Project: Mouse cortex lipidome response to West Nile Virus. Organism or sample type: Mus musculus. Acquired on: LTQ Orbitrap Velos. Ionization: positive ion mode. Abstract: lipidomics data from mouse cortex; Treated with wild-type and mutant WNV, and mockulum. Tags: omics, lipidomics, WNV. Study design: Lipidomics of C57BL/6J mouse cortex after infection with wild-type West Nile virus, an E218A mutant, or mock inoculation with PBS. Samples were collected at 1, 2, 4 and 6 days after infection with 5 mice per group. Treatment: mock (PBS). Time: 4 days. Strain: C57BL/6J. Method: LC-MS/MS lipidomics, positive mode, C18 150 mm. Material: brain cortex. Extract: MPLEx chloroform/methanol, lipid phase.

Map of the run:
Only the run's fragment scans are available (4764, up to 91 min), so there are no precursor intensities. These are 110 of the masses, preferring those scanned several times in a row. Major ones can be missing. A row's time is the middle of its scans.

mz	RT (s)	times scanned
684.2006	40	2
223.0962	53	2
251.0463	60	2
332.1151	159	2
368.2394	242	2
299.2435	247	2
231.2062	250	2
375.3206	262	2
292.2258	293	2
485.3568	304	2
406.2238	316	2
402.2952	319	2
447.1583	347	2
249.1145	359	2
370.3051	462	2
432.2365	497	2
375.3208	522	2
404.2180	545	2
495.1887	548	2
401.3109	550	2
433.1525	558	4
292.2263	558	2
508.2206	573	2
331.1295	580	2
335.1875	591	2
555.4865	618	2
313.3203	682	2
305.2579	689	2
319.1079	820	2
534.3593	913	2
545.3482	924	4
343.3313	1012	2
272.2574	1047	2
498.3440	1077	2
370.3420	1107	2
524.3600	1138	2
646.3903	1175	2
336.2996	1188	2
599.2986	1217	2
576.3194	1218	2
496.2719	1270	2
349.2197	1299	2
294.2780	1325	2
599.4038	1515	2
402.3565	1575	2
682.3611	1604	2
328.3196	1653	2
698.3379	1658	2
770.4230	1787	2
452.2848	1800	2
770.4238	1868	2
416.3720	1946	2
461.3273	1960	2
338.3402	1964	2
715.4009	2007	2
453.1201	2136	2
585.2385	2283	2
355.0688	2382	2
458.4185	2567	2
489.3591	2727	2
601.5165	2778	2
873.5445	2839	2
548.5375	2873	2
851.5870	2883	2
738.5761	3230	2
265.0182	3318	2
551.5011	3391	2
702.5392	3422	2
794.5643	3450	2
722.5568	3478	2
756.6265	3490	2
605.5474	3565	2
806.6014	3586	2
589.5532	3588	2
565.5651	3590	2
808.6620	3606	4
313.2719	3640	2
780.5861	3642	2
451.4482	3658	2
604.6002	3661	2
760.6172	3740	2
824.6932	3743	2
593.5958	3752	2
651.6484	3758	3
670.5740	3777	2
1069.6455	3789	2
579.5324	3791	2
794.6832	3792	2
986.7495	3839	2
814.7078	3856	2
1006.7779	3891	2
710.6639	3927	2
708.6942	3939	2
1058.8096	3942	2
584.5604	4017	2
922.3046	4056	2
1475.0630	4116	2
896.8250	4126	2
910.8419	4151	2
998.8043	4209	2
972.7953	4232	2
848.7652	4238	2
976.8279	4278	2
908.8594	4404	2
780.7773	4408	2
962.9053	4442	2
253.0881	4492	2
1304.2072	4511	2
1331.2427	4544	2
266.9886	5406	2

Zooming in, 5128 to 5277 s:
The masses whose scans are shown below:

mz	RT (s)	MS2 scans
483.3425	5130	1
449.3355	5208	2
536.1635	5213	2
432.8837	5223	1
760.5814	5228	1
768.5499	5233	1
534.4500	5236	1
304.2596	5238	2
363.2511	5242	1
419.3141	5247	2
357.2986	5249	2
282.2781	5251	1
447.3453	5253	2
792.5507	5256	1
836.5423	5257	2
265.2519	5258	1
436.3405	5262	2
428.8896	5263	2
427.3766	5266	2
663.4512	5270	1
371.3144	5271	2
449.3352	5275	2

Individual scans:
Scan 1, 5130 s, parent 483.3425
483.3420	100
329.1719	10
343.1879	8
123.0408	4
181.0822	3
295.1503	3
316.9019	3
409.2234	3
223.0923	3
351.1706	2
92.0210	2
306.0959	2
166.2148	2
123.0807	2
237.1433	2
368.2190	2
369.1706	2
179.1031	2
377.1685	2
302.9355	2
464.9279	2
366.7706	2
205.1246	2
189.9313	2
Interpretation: Tentative composition C29H48NaO4+. This ion alone may not settle the call.

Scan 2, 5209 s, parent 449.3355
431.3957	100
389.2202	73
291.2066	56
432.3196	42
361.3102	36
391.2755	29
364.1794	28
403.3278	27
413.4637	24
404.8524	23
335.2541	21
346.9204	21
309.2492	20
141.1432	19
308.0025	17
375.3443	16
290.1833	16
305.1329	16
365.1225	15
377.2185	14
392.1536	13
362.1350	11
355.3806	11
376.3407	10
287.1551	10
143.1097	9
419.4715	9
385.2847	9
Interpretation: Tentative composition C26H45N2O4+. A better scan would help confirm this.

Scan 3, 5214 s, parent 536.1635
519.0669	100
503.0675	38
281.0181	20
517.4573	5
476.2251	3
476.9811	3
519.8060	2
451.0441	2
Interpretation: Reads as siloxane background ion. A better scan would help confirm this. Estimated probability 0.93.

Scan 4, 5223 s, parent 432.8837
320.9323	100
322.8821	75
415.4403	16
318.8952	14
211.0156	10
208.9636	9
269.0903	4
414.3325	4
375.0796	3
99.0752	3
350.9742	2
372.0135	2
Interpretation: Reads as inorganic or metal-containing ion. A better scan would help confirm this. Estimated probability 0.78.

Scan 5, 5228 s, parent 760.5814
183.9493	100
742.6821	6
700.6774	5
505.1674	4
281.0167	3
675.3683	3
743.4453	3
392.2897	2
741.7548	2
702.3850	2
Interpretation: The ion is C42H83NO8P+. A better scan would help confirm this. Much of the strong signal is not assigned to this ion.

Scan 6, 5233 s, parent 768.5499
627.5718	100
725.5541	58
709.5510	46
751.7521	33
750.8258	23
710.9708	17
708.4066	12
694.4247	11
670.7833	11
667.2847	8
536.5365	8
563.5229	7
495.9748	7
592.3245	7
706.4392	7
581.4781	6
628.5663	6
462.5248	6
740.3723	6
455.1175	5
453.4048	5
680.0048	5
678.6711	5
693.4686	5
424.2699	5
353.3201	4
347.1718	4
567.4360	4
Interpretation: Probably PA 40:5, C43H75O8P, as [M+NH4]+.

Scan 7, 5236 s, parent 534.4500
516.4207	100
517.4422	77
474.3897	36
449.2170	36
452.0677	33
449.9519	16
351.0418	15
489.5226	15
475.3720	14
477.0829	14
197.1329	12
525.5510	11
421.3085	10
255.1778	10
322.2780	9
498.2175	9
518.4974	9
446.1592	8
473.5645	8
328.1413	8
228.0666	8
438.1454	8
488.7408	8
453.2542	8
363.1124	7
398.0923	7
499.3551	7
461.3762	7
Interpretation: Tentative composition C33H60NO4+.

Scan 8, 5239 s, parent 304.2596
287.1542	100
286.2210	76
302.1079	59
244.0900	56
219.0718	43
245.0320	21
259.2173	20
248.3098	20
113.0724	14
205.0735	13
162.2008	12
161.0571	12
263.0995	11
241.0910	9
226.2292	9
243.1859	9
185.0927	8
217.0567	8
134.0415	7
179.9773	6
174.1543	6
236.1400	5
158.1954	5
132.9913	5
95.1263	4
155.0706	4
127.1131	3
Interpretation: The ion is C18H35NNaO+. This ion alone may not settle the call.

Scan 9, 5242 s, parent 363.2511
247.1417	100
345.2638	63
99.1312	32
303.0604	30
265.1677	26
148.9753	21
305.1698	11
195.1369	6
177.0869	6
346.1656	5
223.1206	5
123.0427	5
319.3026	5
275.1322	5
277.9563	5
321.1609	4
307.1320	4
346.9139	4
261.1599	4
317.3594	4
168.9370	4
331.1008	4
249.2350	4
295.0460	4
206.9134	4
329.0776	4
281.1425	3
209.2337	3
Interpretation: Tentative composition C22H35O4+. A better scan would help confirm this. Much of the strong signal is not assigned to this ion.

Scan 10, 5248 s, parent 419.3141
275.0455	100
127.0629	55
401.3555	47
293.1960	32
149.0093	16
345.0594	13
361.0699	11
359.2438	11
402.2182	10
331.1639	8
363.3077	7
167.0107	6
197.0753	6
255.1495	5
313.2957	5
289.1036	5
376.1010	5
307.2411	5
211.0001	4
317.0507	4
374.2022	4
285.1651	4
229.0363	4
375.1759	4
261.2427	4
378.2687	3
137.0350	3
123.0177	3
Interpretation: Tentative composition C26H43O4+. A better scan would help confirm this. Much of the strong signal is not assigned to this ion.

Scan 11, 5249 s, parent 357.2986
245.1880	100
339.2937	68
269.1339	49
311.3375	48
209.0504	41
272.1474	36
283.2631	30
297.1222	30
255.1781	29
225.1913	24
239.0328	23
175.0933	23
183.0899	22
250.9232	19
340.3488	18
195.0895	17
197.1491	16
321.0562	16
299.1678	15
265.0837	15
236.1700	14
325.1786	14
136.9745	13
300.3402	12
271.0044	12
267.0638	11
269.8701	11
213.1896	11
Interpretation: Tentative composition C21H41O4+.

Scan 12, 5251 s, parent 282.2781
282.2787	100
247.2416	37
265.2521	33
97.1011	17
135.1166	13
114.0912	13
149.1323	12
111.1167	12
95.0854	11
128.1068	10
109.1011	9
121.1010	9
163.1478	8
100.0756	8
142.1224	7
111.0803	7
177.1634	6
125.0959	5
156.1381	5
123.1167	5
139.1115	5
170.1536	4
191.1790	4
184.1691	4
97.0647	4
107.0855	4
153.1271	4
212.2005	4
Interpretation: Tentatively the lipid FA 18:1 amide (C18H35NO, [M+H]+). Estimated probability 0.53.
Peaks:
  282.2787 C18H36NO+ precursor
  265.2521 C18H33O+ (NH3 lost)
  247.2416 C18H31+ (H2O + NH3 lost)
  212.2005 C13H26NO+ (C5H10 lost)
  184.1691 C11H22NO+ (C7H14 lost)
  170.1536 C10H20NO+ (C8H16 lost)
  156.1381 C9H18NO+ (C9H18 lost)
  153.1271 C10H17O+ (C8H19N lost)
  149.1323 C11H17+
  142.1224 C8H16NO+ (C10H20 lost)
  139.1115 C9H15O+ (C9H21N lost)
  135.1166 C10H15+
  128.1068 C7H14NO+ (C11H22 lost)
  125.0959 C8H13O+ (C10H23N lost)
  123.1167 C9H15+ (C9H21NO lost)
  121.1010 C9H13+
  114.0912 C6H12NO+ (C12H24 lost)
  111.1167 C8H15+ (C10H21NO lost)
  111.0803 C7H11O+ (C11H25N lost)
  109.1011 C8H13+ (C10H23NO lost)
  107.0855 C8H11+
  100.0756 C5H10NO+ (C13H26 lost)
  97.1011 C7H13+ (C11H23NO lost)
  97.0647 C6H9O+ (C12H27N lost)
  95.0854 C7H11+ (C11H25NO lost)

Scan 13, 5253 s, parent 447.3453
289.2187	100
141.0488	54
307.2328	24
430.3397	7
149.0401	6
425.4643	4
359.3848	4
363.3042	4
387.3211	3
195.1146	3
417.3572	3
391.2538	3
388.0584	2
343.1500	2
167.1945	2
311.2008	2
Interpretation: Tentative composition C28H47O4+.

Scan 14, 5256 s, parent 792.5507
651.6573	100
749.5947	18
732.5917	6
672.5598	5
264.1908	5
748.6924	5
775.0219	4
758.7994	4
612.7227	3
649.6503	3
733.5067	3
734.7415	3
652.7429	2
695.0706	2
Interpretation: Tentative composition C45H79NO8P+. Much of the strong signal is not assigned to this ion.

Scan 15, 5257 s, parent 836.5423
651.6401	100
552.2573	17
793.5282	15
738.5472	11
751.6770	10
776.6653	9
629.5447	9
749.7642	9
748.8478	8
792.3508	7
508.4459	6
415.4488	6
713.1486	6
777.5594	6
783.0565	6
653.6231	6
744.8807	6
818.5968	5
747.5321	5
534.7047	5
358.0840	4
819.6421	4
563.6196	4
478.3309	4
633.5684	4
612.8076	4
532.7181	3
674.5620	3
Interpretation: Tentative composition C46H79NO10P+. A better scan would help confirm this.

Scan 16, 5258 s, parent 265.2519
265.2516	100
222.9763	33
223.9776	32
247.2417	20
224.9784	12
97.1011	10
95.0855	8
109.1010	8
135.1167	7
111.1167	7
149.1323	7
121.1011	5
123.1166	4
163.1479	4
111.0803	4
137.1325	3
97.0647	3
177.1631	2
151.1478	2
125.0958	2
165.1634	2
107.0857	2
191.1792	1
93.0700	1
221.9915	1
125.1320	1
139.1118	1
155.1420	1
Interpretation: The ion is C18H33O+. Estimated probability 1.00.
Peaks:
  265.2516 C18H33O+ precursor
  247.2417 C18H31+ (H2O lost)
  191.1792 C14H23+ (C4H10O lost)
  177.1631 C13H21+ (C5H12O lost)
  165.1634 C12H21+ (C6H12O lost)
  163.1479 C12H19+ (C6H14O lost)
  151.1478 C11H19+ (C7H14O lost)
  149.1323 C11H17+ (C7H16O lost)
  137.1325 C10H17+ (C8H16O lost)
  135.1167 C10H15+ (C8H18O lost)
  125.0958 C8H13O+ (C10H20 lost)
  123.1166 C9H15+ (C9H18O lost)
  121.1011 C9H13+ (C9H20O lost)
  111.1167 C8H15+ (C10H18O lost)
  111.0803 C7H11O+ (C11H22 lost)
  109.1010 C8H13+ (C10H20O lost)
  107.0857 C8H11+ (C10H22O lost)
  97.1011 C7H13+ (C11H20O lost)
  97.0647 C6H9O+ (C12H24 lost)
  95.0855 C7H11+ (C11H22O lost)
  93.0700 C7H9+ (C11H24O lost)

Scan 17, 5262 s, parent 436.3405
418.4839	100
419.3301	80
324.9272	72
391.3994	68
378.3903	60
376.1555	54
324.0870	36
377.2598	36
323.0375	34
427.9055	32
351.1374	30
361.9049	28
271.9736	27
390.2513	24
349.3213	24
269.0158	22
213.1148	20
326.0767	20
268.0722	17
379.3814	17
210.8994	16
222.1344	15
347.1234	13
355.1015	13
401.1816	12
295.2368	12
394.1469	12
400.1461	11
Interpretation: Tentative composition C26H46NO4+. Much of the strong signal is not assigned to this ion.

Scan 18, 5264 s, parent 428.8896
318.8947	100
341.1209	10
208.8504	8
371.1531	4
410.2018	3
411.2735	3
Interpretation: The ion is C9H16Cl6O4P+. A better scan would help confirm this. Much of the strong signal is not assigned to this ion.

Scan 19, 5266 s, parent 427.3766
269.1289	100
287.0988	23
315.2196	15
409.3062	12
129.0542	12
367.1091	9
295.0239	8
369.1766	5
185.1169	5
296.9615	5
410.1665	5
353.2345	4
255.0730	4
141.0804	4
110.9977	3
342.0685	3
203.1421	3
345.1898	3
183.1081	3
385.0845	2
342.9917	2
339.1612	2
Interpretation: Tentative composition C26H51O4+. Much of the strong signal is not assigned to this ion.

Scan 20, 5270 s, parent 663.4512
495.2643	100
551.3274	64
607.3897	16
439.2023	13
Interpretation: [M+H]+ of C42H63O4P, probably Tris(2,4-di-tert-butylphenyl)phosphate, CC(C)(C)c1ccc(OP(=O)(Oc2ccc(C(C)(C)C)cc2C(C)(C)C)Oc2ccc(C(C)(C)C)cc2C(C)(C)C)c(C(C)(C)C)c1. Estimated probability 0.80. Likely class: Organic phosphoric acids and derivatives.
Candidates for C42H63O4P [M+H]+, with the chance of each:
  Tris(2,4-di-tert-butylphenyl)phosphate, CC(C)(C)c1ccc(OP(=O)(Oc2ccc(C(C)(C)C)cc2C(C)(C)C)Oc2ccc(C(C)(C)C)cc2C(C)(C)C)c(C(C)(C)C)c1 0.80
  tris(3,5-ditert-butylphenyl) phosphate, CC(C)(C)c1cc(OP(=O)(Oc2cc(C(C)(C)C)cc(C(C)(C)C)c2)Oc2cc(C(C)(C)C)cc(C(C)(C)C)c2)cc(C(C)(C)C)c1 0.04
  none of these 0.16
Peaks:
  607.3897 C38H56O4P+ (C4H8 lost)
  551.3274 C34H48O4P+ (C8H16 lost)
  495.2643 C30H40O4P+ (C12H24 lost)
  439.2023 C26H32O4P+

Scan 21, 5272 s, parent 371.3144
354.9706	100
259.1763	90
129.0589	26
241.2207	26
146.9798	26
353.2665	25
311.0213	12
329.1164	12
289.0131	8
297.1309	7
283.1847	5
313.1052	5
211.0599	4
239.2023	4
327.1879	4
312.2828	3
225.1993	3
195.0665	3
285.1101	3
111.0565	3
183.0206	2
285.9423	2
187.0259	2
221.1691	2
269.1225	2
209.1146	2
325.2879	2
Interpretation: The ion is C22H43O4+. A better scan would help confirm this. Much of the strong signal is not assigned to this ion.

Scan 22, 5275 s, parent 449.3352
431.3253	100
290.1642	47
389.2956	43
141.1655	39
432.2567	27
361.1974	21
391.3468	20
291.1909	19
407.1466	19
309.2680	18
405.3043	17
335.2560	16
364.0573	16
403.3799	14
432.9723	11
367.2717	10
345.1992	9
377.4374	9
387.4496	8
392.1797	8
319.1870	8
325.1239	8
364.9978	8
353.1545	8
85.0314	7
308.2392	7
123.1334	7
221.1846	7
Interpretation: Tentative composition C26H45N2O4+.

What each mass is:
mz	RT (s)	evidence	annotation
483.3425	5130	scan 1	tentatively C29H48NaO4+
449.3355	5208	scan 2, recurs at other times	tentatively C26H45N2O4+ (perhaps background, or a peak's tail)
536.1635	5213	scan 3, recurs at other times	probably a siloxane background ion (perhaps background, or a peak's tail)
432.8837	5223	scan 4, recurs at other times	probably an inorganic or metal-containing ion (perhaps background, or a peak's tail)
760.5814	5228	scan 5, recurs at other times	probably C42H83NO8P+ (the spectrum may be mixed) (perhaps background, or a peak's tail)
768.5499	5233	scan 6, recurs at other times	likely PA 40:5, C43H75O8P [M+NH4]+ (perhaps background, or a peak's tail)
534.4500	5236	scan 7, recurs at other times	tentatively C33H60NO4+ (perhaps background, or a peak's tail)
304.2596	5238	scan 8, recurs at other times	probably C18H35NNaO+ (perhaps background, or a peak's tail)
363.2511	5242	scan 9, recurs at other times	tentatively C22H35O4+ (the spectrum may be mixed) (perhaps background, or a peak's tail)
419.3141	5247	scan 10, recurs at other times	tentatively C26H43O4+ (the spectrum may be mixed) (perhaps background, or a peak's tail)
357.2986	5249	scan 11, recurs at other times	tentatively C21H41O4+ (perhaps background, or a peak's tail)
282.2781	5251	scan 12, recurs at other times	tentatively FA 18:1 amide, C18H35NO [M+H]+, usually a lab contaminant (perhaps background, or a peak's tail)
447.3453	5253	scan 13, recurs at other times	tentatively C28H47O4+ (perhaps background, or a peak's tail)
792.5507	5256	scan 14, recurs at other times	tentatively C45H79NO8P+ (the spectrum may be mixed) (perhaps background, or a peak's tail)
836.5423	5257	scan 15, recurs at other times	tentatively C46H79NO10P+ (perhaps background, or a peak's tail)
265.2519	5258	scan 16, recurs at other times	C18H33O+ (perhaps background, or a peak's tail)
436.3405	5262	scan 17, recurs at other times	tentatively C26H46NO4+ (the spectrum may be mixed) (perhaps background, or a peak's tail)
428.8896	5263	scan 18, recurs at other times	probably C9H16Cl6O4P+ (the spectrum may be mixed) (perhaps background, or a peak's tail)
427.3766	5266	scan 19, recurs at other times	tentatively C26H51O4+ (the spectrum may be mixed) (perhaps background, or a peak's tail)
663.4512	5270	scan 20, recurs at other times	likely Tris(2,4-di-tert-butylphenyl)phosphate, C42H63O4P [M+H]+, usually a lab contaminant (perhaps background, or a peak's tail)
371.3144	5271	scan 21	probably C22H43O4+ (the spectrum may be mixed)
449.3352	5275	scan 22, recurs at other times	tentatively C26H45N2O4+ (perhaps background, or a peak's tail)